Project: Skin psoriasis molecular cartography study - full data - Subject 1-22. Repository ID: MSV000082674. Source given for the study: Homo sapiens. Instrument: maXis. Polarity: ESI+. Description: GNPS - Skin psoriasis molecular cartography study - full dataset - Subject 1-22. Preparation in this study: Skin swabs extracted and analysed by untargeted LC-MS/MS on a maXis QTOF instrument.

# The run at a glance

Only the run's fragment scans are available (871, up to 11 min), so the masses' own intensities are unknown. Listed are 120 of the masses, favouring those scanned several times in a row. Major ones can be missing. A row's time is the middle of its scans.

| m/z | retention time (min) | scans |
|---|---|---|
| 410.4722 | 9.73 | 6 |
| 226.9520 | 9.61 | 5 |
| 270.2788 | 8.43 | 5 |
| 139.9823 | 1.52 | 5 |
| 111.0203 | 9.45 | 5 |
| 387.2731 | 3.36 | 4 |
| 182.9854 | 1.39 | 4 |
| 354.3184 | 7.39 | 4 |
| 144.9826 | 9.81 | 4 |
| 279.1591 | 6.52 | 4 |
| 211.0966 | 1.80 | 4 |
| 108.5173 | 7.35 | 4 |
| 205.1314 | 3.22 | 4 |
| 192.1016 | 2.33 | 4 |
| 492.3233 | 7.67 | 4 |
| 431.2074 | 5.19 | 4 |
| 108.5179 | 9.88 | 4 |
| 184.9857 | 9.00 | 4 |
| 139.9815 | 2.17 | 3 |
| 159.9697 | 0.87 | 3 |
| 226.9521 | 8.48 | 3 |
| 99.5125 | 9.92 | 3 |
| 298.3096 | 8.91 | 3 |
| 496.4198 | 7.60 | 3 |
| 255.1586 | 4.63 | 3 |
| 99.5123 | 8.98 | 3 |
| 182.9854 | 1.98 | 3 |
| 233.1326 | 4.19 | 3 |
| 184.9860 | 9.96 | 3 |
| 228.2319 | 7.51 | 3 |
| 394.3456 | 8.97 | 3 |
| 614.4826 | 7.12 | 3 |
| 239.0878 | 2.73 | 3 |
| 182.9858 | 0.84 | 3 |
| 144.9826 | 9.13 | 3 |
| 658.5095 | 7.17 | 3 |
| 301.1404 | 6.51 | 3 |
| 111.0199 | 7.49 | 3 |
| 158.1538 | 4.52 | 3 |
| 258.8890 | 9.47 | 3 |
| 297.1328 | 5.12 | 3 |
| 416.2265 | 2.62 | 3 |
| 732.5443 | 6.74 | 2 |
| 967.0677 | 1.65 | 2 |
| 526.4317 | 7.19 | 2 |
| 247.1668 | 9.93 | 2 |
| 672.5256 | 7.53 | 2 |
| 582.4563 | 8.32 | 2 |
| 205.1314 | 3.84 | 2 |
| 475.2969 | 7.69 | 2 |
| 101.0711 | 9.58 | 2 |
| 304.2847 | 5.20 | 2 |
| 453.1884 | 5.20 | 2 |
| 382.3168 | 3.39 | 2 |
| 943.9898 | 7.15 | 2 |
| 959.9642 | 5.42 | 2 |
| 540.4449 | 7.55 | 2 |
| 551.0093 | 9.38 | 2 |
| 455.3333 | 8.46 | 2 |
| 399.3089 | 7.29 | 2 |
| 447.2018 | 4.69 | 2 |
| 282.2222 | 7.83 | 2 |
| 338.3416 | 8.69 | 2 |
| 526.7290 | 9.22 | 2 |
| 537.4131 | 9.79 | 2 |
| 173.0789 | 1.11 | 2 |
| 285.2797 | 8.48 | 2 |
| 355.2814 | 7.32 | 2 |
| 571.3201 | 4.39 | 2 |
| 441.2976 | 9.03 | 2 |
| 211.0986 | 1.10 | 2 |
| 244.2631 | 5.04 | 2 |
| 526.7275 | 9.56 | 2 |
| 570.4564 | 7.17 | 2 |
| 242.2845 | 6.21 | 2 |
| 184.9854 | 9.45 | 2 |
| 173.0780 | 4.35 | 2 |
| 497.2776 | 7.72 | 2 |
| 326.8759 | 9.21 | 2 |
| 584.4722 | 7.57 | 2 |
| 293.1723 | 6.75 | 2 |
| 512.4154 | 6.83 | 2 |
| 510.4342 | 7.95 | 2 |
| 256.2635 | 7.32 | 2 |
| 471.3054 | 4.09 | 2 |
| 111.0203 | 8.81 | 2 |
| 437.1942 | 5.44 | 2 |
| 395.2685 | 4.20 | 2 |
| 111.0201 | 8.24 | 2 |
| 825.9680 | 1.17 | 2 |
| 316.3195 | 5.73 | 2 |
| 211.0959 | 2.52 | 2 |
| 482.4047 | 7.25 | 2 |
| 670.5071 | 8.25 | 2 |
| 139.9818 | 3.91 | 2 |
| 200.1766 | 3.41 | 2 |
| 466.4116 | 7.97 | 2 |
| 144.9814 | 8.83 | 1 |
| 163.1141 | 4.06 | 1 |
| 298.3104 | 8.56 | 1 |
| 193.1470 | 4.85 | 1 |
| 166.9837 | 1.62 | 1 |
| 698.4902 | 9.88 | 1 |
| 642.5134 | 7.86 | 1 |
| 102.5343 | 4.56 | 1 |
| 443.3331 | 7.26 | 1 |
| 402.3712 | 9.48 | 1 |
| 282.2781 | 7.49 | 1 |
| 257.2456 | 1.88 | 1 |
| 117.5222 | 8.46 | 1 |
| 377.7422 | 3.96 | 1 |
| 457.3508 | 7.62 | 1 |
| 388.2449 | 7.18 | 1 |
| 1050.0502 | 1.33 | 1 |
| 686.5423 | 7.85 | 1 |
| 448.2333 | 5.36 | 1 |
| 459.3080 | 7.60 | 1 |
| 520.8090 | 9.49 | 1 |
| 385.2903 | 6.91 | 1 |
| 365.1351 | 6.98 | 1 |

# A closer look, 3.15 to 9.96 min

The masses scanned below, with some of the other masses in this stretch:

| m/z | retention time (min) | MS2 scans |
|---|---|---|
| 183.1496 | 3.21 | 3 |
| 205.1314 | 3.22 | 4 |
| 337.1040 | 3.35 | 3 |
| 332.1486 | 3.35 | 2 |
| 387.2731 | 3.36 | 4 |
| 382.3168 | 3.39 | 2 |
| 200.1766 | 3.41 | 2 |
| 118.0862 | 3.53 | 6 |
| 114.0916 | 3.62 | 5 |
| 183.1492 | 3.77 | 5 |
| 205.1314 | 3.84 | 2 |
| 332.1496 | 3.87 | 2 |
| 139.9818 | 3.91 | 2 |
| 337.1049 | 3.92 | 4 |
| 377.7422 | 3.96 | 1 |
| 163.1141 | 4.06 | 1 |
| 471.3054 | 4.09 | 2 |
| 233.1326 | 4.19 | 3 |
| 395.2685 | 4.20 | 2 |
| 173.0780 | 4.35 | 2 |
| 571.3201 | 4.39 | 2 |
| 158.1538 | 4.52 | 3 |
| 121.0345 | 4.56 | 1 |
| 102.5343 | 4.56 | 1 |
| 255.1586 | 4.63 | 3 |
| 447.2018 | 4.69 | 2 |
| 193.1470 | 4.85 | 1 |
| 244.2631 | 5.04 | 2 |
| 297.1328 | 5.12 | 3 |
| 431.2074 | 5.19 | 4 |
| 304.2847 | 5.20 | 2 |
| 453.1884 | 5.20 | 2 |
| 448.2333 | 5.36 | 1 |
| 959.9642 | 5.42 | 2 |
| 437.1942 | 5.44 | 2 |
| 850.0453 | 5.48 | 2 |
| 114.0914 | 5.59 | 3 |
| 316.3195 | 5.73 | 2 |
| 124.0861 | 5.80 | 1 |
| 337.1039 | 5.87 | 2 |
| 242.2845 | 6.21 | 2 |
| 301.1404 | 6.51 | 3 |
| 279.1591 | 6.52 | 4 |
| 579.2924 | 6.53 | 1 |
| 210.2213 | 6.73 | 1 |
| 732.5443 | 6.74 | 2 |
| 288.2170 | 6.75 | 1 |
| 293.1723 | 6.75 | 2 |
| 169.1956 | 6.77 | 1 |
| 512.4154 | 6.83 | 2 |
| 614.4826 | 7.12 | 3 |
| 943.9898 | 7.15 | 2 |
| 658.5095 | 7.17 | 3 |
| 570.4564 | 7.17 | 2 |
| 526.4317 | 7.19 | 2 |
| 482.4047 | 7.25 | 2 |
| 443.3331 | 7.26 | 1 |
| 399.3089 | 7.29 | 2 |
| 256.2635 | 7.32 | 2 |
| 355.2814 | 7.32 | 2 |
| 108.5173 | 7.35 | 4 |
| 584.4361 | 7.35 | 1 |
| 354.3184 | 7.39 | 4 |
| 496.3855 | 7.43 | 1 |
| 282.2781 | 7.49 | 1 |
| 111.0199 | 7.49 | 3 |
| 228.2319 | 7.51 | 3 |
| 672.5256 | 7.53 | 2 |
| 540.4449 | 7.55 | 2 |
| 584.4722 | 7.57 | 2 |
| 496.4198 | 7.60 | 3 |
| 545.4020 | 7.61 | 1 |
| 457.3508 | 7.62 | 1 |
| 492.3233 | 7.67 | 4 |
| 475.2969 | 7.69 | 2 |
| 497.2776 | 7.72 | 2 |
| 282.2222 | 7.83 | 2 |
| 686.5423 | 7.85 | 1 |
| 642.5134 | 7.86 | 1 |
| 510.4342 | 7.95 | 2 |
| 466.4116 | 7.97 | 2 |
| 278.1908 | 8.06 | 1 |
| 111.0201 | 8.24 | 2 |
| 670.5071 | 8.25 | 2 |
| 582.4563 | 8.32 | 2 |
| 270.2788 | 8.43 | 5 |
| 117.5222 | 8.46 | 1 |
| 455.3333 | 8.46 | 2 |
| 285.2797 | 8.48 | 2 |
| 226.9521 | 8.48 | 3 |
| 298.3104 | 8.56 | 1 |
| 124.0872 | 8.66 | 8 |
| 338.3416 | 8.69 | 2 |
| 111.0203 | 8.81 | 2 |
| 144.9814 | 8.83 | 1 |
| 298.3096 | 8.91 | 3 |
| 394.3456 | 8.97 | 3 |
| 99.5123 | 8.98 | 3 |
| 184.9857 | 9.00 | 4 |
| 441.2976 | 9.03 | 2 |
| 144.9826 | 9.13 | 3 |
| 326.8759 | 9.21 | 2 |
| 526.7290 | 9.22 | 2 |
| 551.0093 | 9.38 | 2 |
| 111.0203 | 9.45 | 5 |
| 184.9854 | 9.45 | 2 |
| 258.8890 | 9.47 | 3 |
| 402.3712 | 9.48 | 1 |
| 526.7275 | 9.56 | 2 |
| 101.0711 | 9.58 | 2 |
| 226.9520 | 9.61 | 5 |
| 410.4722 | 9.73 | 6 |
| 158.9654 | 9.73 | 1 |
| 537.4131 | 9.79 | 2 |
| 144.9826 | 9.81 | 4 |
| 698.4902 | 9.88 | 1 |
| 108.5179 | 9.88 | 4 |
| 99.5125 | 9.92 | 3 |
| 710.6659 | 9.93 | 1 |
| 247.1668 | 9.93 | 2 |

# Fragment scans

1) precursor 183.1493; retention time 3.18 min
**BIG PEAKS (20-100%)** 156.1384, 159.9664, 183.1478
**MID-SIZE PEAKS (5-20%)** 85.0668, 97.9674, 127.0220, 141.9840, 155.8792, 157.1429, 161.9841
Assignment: C10H19N2O+; most likely C10H18N2O as [M+H]+. No structure assigned. This scan alone may not settle the call. (p = 0.84).
Peak assignments: 156.1384 = C9H18NO+; 183.1478 = C10H19N2O+ precursor

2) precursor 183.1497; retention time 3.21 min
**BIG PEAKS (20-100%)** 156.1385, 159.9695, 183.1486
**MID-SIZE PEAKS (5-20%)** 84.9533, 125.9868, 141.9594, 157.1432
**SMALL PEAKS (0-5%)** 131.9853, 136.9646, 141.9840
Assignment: C10H19N2O+; most likely C10H18N2O as [M+H]+. No structure assigned. This scan alone may not settle the call. (p = 0.87).
Peak assignments: 156.1385 = C9H18NO+; 183.1486 = C10H19N2O+ precursor

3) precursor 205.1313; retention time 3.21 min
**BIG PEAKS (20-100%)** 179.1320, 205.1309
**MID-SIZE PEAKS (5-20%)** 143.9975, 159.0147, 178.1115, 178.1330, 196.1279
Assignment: Best ion formula, uncertain: C10H18N2NaO+. This scan alone may not settle the call.

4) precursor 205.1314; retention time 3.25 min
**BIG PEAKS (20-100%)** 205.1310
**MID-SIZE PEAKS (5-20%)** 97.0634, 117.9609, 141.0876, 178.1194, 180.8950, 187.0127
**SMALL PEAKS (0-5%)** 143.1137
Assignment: Best ion formula, uncertain: C10H18N2NaO+. This scan alone may not settle the call.

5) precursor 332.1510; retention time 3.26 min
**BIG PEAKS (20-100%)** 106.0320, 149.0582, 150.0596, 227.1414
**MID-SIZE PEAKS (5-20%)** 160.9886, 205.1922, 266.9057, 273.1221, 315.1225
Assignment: Best ion formula, uncertain: C18H22NO5+. This scan alone may not settle the call. Some main peaks are unassigned, so the spectrum may be mixed.

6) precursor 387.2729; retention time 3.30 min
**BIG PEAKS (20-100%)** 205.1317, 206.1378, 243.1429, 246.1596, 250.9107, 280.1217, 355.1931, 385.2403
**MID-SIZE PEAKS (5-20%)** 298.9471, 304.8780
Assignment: Best ion formula, uncertain: C20H36N4NaO2+. This scan alone may not settle the call. (p = 0.76).
Peak assignments: 246.1596 = C14H20N3O+

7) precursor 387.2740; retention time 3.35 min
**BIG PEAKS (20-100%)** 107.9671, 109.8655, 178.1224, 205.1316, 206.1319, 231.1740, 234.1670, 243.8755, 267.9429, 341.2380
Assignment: Best ion formula, uncertain: C20H36N4NaO2+. This scan alone may not settle the call.

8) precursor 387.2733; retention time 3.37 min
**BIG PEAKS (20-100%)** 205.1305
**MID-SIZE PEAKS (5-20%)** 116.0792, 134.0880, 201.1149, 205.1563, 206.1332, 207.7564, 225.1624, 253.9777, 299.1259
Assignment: Best ion formula, uncertain: C20H36N4NaO2+. This scan alone may not settle the call. (p = 0.76).
Peak assignments: 201.1149 = C13H15NO+•; 205.1305 = C10H18N2NaO+; 205.1563 = C12H22NaO+

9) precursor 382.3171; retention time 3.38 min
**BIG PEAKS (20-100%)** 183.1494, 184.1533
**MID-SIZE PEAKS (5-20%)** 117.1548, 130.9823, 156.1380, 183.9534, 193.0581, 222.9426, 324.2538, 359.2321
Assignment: Ion formula C20H40N5O2+; adduct and structure open. This ion alone may not settle the call. (p = 0.90).
Peak assignments: 156.1380 = C9H18NO+; 183.1494 = C10H19N2O+; 324.2538 = C17H32N4O2+•

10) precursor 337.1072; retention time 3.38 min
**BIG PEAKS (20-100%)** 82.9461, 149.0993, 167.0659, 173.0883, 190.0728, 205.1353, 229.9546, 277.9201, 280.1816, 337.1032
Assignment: Best ion formula, uncertain: C18H18NaO5+. This ion alone may not settle the call. Some main peaks are unassigned, so the spectrum may be mixed.

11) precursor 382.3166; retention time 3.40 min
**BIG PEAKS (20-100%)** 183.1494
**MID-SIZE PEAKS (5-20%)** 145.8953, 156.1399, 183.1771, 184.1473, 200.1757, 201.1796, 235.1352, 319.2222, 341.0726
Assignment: Best ion formula, uncertain: C20H40N5O2+. This ion alone may not settle the call. (p = 0.87).
Peak assignments: 183.1494 = C10H19N2O+; 200.1757 = C10H22N3O+

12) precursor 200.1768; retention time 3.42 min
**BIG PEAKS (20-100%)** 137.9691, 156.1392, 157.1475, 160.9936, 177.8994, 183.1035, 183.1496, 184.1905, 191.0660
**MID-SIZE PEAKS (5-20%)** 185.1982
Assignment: Ion formula C10H22N3O+; adduct and structure open. This scan alone may not settle the call.

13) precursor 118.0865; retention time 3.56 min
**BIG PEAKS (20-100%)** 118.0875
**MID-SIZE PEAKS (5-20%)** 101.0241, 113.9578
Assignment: Best ion formula, uncertain: C5H12NO2+. This scan alone may not settle the call.

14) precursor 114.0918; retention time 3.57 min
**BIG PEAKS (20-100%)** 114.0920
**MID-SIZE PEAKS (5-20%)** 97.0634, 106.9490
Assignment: Ion formula C6H12NO+; adduct and structure open. This scan alone may not settle the call.

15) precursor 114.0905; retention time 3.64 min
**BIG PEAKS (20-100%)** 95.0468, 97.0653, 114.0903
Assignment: Ion formula C6H12NO+; adduct and structure open. (p = 0.97).
Peak assignments: 97.0653 = C6H9O+; 114.0903 = C6H12NO+ precursor

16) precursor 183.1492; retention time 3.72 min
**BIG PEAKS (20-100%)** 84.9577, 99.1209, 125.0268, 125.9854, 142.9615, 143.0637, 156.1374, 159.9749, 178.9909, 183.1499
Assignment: Ion formula C10H19N2O+; adduct and structure open. This scan alone may not settle the call.

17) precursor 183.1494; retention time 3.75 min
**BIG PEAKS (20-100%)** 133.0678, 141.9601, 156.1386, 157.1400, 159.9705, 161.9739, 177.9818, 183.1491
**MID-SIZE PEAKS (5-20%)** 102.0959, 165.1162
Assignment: Ion formula C10H19N2O+; adduct and structure open. This scan alone may not settle the call. Some main peaks are unassigned, so the spectrum may be mixed.

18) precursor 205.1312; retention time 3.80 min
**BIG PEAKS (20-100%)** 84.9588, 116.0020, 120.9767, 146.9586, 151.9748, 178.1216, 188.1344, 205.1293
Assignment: Ion formula C10H18N2NaO+; adduct and structure open. This ion alone may not settle the call.

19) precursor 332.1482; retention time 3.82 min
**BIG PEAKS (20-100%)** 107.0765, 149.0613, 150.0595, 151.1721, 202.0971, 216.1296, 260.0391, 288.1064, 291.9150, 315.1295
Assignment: Best ion formula, uncertain: C18H22NO5+. This scan alone may not settle the call. Some main peaks are unassigned, so the spectrum may be mixed.

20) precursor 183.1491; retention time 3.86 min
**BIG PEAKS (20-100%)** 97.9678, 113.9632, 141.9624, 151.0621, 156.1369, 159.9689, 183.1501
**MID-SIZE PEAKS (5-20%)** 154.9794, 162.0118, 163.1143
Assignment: C10H19N2O+; most likely C10H18N2O as [M+H]+. No structure assigned. Some main peaks are unassigned, so the spectrum may be mixed.

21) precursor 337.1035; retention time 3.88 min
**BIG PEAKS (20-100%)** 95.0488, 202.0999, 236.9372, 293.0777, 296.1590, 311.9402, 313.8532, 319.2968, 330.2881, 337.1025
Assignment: Best ion formula, uncertain: C18H18NaO5+. This ion alone may not settle the call. Some main peaks are unassigned, so the spectrum may be mixed.

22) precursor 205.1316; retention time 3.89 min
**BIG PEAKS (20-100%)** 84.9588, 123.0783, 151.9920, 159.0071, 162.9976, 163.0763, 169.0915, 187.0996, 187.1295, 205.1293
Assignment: Ion formula C10H18N2NaO+; adduct and structure open. This ion alone may not settle the call. Some main peaks are unassigned, so the spectrum may be mixed.

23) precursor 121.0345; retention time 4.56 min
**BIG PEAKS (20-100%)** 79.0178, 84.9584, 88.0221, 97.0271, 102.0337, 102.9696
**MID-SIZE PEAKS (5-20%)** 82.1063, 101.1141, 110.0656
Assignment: Unknown.

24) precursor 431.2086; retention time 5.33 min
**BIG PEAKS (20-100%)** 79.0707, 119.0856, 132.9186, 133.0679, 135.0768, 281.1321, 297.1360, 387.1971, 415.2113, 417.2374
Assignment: Best ion formula, uncertain: C24H31O7+. This scan alone may not settle the call. Some main peaks are unassigned, so the spectrum may be mixed.

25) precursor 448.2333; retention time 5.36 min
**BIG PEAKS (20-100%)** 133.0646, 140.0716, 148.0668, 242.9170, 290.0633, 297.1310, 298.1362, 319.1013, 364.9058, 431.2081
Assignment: Best ion formula, uncertain: C24H34NO7+. This ion alone may not settle the call.

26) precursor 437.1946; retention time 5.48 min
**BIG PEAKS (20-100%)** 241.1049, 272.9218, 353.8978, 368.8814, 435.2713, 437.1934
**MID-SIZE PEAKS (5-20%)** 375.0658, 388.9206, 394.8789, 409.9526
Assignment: Best ion formula, uncertain: C24H30NaO6+. This ion alone may not settle the call. Some main peaks are unassigned, so the spectrum may be mixed.

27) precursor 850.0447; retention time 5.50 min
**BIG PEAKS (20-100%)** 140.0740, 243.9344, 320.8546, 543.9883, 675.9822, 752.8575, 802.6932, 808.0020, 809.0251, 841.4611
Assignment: Precursor loses C3H6 to 808.0020.

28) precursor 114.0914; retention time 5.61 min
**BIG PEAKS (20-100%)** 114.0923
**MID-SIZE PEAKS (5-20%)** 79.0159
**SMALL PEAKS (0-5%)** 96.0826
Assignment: Ion formula C6H12NO+; adduct and structure open. This scan alone may not settle the call.

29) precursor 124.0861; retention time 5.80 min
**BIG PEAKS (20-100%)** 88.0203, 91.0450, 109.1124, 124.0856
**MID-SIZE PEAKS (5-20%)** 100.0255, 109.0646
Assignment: Best ion formula, uncertain: C6H10N3+. This scan alone may not settle the call. Some main peaks are unassigned, so the spectrum may be mixed.

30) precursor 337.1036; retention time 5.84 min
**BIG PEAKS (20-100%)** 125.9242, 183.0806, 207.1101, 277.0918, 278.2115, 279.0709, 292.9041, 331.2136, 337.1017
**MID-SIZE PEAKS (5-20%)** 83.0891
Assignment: Best ion formula, uncertain: C18H18NaO5+. This ion alone may not settle the call. Some main peaks are unassigned, so the spectrum may be mixed.

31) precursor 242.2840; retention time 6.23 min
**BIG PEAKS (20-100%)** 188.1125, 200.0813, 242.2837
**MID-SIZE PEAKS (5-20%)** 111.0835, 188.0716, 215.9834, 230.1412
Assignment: Ion formula C16H36N+; adduct and structure open.

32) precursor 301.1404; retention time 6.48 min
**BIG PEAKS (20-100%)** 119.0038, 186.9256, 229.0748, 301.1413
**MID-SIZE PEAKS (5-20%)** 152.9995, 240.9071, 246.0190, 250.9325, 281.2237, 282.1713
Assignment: Best ion formula, uncertain: C16H22NaO4+. This scan alone may not settle the call.

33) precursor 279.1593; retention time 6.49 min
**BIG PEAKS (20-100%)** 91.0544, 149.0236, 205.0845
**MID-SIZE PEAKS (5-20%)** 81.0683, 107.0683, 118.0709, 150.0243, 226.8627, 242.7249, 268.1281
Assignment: C16H23O4+; most likely C16H22O4 as [M+H]+. No structure assigned. (p = 0.92). Class: Benzene and substituted derivatives. This scan alone may not settle the call.
Chance of each structure for C16H22O4 [M+H]+: Dibutyl phthalate, CCCCOC(=O)c1ccccc1C(=O)OCCCC: 0.09; Dibutyl terephthalate, CCCCOC(=O)c1ccc(C(=O)OCCCC)cc1: 0.03; Octyl hydrogen phthalate, CCCCCCCCOC(=O)c1ccccc1C(=O)O: 0.03; something else: 0.85
Peak assignments: 91.0544 = C7H7+; 149.0236 = C8H5O3+; 205.0845 = C12H13O3+

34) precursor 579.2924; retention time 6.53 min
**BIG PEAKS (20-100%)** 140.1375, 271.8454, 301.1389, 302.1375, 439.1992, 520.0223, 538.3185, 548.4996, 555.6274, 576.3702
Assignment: Elutes with scan 33, and the two masses fit one molecule, C16H22O4, as [M+H]+ there and [2M+Na]+ here. That would make the ion C32H44NaO8+.

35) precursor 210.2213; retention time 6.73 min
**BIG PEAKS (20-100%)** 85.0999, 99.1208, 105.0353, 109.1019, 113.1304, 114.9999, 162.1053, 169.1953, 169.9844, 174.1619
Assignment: Best ion formula, uncertain: C14H28N+. Some main peaks are unassigned, so the spectrum may be mixed.

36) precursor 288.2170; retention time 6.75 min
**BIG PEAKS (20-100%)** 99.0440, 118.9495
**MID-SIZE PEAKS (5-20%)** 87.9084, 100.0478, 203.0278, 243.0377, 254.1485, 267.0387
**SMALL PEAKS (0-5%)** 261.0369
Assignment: Best ion formula, uncertain: C15H30NO4+.

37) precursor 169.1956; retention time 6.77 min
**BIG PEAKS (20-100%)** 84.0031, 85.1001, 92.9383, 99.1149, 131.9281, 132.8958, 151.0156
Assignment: Best ion formula, uncertain: C12H25+. Some main peaks are unassigned, so the spectrum may be mixed.

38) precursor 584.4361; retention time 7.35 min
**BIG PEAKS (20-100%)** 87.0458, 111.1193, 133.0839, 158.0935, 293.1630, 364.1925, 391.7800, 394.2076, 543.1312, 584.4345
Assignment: Best ion formula, uncertain: C29H62NO10+. Some main peaks are unassigned, so the spectrum may be mixed.

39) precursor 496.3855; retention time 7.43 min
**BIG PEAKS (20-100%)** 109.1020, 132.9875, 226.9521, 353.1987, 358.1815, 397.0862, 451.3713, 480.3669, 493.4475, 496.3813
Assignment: No confident match or formula.

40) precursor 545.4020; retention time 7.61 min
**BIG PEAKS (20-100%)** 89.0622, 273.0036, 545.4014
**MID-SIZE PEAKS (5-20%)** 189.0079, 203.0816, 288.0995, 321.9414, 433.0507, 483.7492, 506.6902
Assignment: Best ion formula, uncertain: C28H58NaO8+. This ion alone may not settle the call.

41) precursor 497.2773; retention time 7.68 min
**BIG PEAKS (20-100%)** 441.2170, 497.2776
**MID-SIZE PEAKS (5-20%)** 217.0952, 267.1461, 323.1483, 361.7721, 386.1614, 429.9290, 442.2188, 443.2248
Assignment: Ion formula C28H43NaO4P+; adduct and structure open. This ion alone may not settle the call.

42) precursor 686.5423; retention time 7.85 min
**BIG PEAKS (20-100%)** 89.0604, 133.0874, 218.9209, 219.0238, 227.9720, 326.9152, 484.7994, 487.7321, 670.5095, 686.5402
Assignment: Unassigned.

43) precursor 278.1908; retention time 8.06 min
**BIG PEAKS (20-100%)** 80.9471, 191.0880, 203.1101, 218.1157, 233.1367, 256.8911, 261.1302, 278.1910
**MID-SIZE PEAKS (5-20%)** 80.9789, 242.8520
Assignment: Best ion formula, uncertain: C20H24N+. This scan alone may not settle the call.

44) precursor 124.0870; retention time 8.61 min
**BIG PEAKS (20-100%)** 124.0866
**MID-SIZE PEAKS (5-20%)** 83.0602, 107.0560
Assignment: Ion formula C6H10N3+; adduct and structure open. (p = 0.99).
Peak assignments: 83.0602 = C4H7N2+; 124.0866 = C6H10N3+ precursor

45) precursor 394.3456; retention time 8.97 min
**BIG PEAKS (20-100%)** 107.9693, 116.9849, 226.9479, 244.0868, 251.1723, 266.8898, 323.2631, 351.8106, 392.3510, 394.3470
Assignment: Best ion formula, uncertain: C28H44N+. This scan alone may not settle the call. Some main peaks are unassigned, so the spectrum may be mixed.

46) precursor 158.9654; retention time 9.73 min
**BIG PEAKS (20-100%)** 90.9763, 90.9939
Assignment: Likely salt cluster ion. This scan alone may not settle the call. (p = 0.56)

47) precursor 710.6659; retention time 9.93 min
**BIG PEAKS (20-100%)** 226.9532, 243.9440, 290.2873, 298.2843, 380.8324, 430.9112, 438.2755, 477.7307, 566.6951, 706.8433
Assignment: Best ion formula, uncertain: C44H88NO5+. Some main peaks are unassigned, so the spectrum may be mixed.

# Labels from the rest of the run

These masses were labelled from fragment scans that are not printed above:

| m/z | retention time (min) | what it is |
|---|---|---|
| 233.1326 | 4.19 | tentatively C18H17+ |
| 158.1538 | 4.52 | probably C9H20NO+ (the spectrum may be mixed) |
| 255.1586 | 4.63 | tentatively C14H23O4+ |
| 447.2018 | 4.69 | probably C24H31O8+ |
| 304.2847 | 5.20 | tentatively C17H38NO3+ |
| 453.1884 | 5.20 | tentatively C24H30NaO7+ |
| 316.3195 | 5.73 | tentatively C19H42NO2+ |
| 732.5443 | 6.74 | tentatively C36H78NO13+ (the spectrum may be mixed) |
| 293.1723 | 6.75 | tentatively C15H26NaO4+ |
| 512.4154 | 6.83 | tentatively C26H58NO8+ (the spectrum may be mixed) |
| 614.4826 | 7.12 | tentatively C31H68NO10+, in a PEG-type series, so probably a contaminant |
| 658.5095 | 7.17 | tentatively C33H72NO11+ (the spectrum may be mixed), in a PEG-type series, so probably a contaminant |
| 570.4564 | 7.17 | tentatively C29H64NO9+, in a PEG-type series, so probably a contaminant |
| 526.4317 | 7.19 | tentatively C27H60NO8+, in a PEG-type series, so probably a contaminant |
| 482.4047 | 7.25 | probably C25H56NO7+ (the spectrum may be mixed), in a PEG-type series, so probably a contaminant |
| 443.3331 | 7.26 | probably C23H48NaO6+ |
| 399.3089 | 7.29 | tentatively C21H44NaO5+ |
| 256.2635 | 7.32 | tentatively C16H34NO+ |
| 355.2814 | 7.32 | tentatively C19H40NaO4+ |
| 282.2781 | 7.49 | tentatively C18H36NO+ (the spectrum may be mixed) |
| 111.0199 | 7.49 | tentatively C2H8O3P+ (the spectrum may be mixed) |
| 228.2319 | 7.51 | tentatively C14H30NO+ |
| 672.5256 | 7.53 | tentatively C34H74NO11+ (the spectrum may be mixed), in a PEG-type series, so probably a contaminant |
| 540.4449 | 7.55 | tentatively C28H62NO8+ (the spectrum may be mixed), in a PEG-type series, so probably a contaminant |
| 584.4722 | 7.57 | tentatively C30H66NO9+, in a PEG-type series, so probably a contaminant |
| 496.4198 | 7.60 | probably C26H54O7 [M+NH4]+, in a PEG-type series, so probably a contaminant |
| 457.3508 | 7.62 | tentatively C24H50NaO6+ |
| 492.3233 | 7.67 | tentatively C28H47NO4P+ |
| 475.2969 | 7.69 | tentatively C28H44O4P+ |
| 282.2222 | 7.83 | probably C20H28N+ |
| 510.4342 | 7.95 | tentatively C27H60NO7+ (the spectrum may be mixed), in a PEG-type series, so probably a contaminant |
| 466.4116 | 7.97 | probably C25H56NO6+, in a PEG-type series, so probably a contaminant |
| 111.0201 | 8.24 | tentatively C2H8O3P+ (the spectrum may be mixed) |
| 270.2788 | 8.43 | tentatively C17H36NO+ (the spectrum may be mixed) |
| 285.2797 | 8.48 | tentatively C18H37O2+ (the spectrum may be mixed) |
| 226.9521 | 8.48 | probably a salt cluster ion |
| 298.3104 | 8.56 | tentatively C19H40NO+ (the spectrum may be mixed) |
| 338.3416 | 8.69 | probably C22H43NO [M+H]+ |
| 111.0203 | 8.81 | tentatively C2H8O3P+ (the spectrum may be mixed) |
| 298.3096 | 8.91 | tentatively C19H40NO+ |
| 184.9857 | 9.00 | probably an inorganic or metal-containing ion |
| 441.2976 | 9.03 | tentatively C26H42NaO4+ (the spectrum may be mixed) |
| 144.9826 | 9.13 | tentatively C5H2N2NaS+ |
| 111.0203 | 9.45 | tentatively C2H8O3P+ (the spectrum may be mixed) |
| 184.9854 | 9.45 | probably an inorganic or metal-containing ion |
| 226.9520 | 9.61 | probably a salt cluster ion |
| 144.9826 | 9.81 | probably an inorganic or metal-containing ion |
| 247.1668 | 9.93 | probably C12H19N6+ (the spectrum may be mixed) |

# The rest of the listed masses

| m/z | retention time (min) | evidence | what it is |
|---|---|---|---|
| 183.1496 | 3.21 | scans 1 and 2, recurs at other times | probably C10H18N2O [M+H]+ (perhaps background, or a peak's tail) |
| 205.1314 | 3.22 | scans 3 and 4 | tentatively C10H18N2NaO+ |
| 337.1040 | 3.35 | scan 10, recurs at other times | tentatively C18H18NaO5+ (the spectrum may be mixed) (perhaps background, or a peak's tail) |
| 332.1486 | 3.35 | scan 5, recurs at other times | tentatively C18H22NO5+ (the spectrum may be mixed) (perhaps background, or a peak's tail) |
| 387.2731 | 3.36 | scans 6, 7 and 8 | tentatively C20H36N4NaO2+ |
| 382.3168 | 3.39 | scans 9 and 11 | probably C20H40N5O2+ |
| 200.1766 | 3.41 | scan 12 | probably C10H22N3O+ |
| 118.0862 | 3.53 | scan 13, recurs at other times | tentatively C5H12NO2+ (perhaps background, or a peak's tail) |
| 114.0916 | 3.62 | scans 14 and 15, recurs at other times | probably C6H12NO+ (perhaps background, or a peak's tail) |
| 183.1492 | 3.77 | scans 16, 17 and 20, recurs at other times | probably C10H18N2O [M+H]+ (the spectrum may be mixed) (perhaps background, or a peak's tail) |
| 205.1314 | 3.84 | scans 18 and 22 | probably C10H18N2NaO+ |
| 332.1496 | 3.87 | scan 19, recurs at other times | tentatively C18H22NO5+ (the spectrum may be mixed) (perhaps background, or a peak's tail) |
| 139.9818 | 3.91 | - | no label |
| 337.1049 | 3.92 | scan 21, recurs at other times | tentatively C18H18NaO5+ (the spectrum may be mixed) (perhaps background, or a peak's tail) |
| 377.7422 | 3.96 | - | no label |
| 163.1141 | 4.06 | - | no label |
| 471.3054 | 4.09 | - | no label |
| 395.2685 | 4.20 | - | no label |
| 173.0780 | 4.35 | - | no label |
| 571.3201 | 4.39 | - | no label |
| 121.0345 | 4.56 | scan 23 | no label |
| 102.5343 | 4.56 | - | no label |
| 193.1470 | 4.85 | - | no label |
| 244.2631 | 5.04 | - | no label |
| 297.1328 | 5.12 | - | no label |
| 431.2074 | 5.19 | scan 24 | tentatively C24H31O7+ (the spectrum may be mixed) |
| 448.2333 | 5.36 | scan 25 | tentatively C24H34NO7+ |
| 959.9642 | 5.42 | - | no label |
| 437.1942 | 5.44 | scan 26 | tentatively C24H30NaO6+ (the spectrum may be mixed) |
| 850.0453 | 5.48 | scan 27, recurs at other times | no label (perhaps background, or a peak's tail) |
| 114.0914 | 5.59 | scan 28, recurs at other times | probably C6H12NO+ (perhaps background, or a peak's tail) |
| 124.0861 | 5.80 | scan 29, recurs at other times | tentatively C6H10N3+ (the spectrum may be mixed) (perhaps background, or a peak's tail) |
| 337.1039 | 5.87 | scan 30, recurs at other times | tentatively C18H18NaO5+ (the spectrum may be mixed) (perhaps background, or a peak's tail) |
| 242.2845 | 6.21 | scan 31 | probably C16H36N+ |
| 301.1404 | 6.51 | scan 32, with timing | probably [M+Na]+ of the molecule that gives 279.1591 (C16H22O4) |
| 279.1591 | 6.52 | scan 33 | probably C16H22O4 [M+H]+ |
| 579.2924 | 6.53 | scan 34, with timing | probably [2M+Na]+ of the molecule that gives 279.1591 (C16H22O4) |
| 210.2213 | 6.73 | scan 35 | tentatively C14H28N+ (the spectrum may be mixed) |
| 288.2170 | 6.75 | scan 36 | tentatively C15H30NO4+ |
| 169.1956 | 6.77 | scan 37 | tentatively C12H25+ (the spectrum may be mixed) |
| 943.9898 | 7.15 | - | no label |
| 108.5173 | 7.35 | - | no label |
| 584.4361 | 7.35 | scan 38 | tentatively C29H62NO10+ (the spectrum may be mixed) |
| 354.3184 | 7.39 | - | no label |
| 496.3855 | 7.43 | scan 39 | no label |
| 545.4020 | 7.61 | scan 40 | tentatively C28H58NaO8+ |
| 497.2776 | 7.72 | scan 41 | probably C28H43NaO4P+ |
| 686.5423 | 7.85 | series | probably a PEG-type polymer or detergent, one of a series 44.026 Da apart in neutral mass |
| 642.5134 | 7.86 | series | probably a PEG-type polymer or detergent, one of a series 44.026 Da apart in neutral mass |
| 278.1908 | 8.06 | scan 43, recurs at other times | tentatively C20H24N+ (perhaps background, or a peak's tail) |
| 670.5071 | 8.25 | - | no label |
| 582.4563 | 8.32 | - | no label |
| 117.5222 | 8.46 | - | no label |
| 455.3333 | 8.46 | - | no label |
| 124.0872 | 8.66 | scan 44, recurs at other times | C6H10N3+ (perhaps background, or a peak's tail) |
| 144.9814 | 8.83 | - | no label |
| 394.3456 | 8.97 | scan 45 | tentatively C28H44N+ (the spectrum may be mixed) |
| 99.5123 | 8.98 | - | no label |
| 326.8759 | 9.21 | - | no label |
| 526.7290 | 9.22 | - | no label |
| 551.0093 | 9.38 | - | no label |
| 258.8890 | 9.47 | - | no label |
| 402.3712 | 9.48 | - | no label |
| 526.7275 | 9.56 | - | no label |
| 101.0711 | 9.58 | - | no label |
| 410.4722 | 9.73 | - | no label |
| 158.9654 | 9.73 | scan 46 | probably a salt cluster ion |
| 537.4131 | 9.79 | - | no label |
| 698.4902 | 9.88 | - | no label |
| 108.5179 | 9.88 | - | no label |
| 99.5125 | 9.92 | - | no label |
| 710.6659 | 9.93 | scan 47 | tentatively C44H88NO5+ (the spectrum may be mixed) |

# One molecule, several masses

- At 6.52 min, 3 masses probably come from one molecule, C16H22O4: 279.1591 [M+H]+, 301.1404 [M+Na]+ and 579.2924 [2M+Na]+.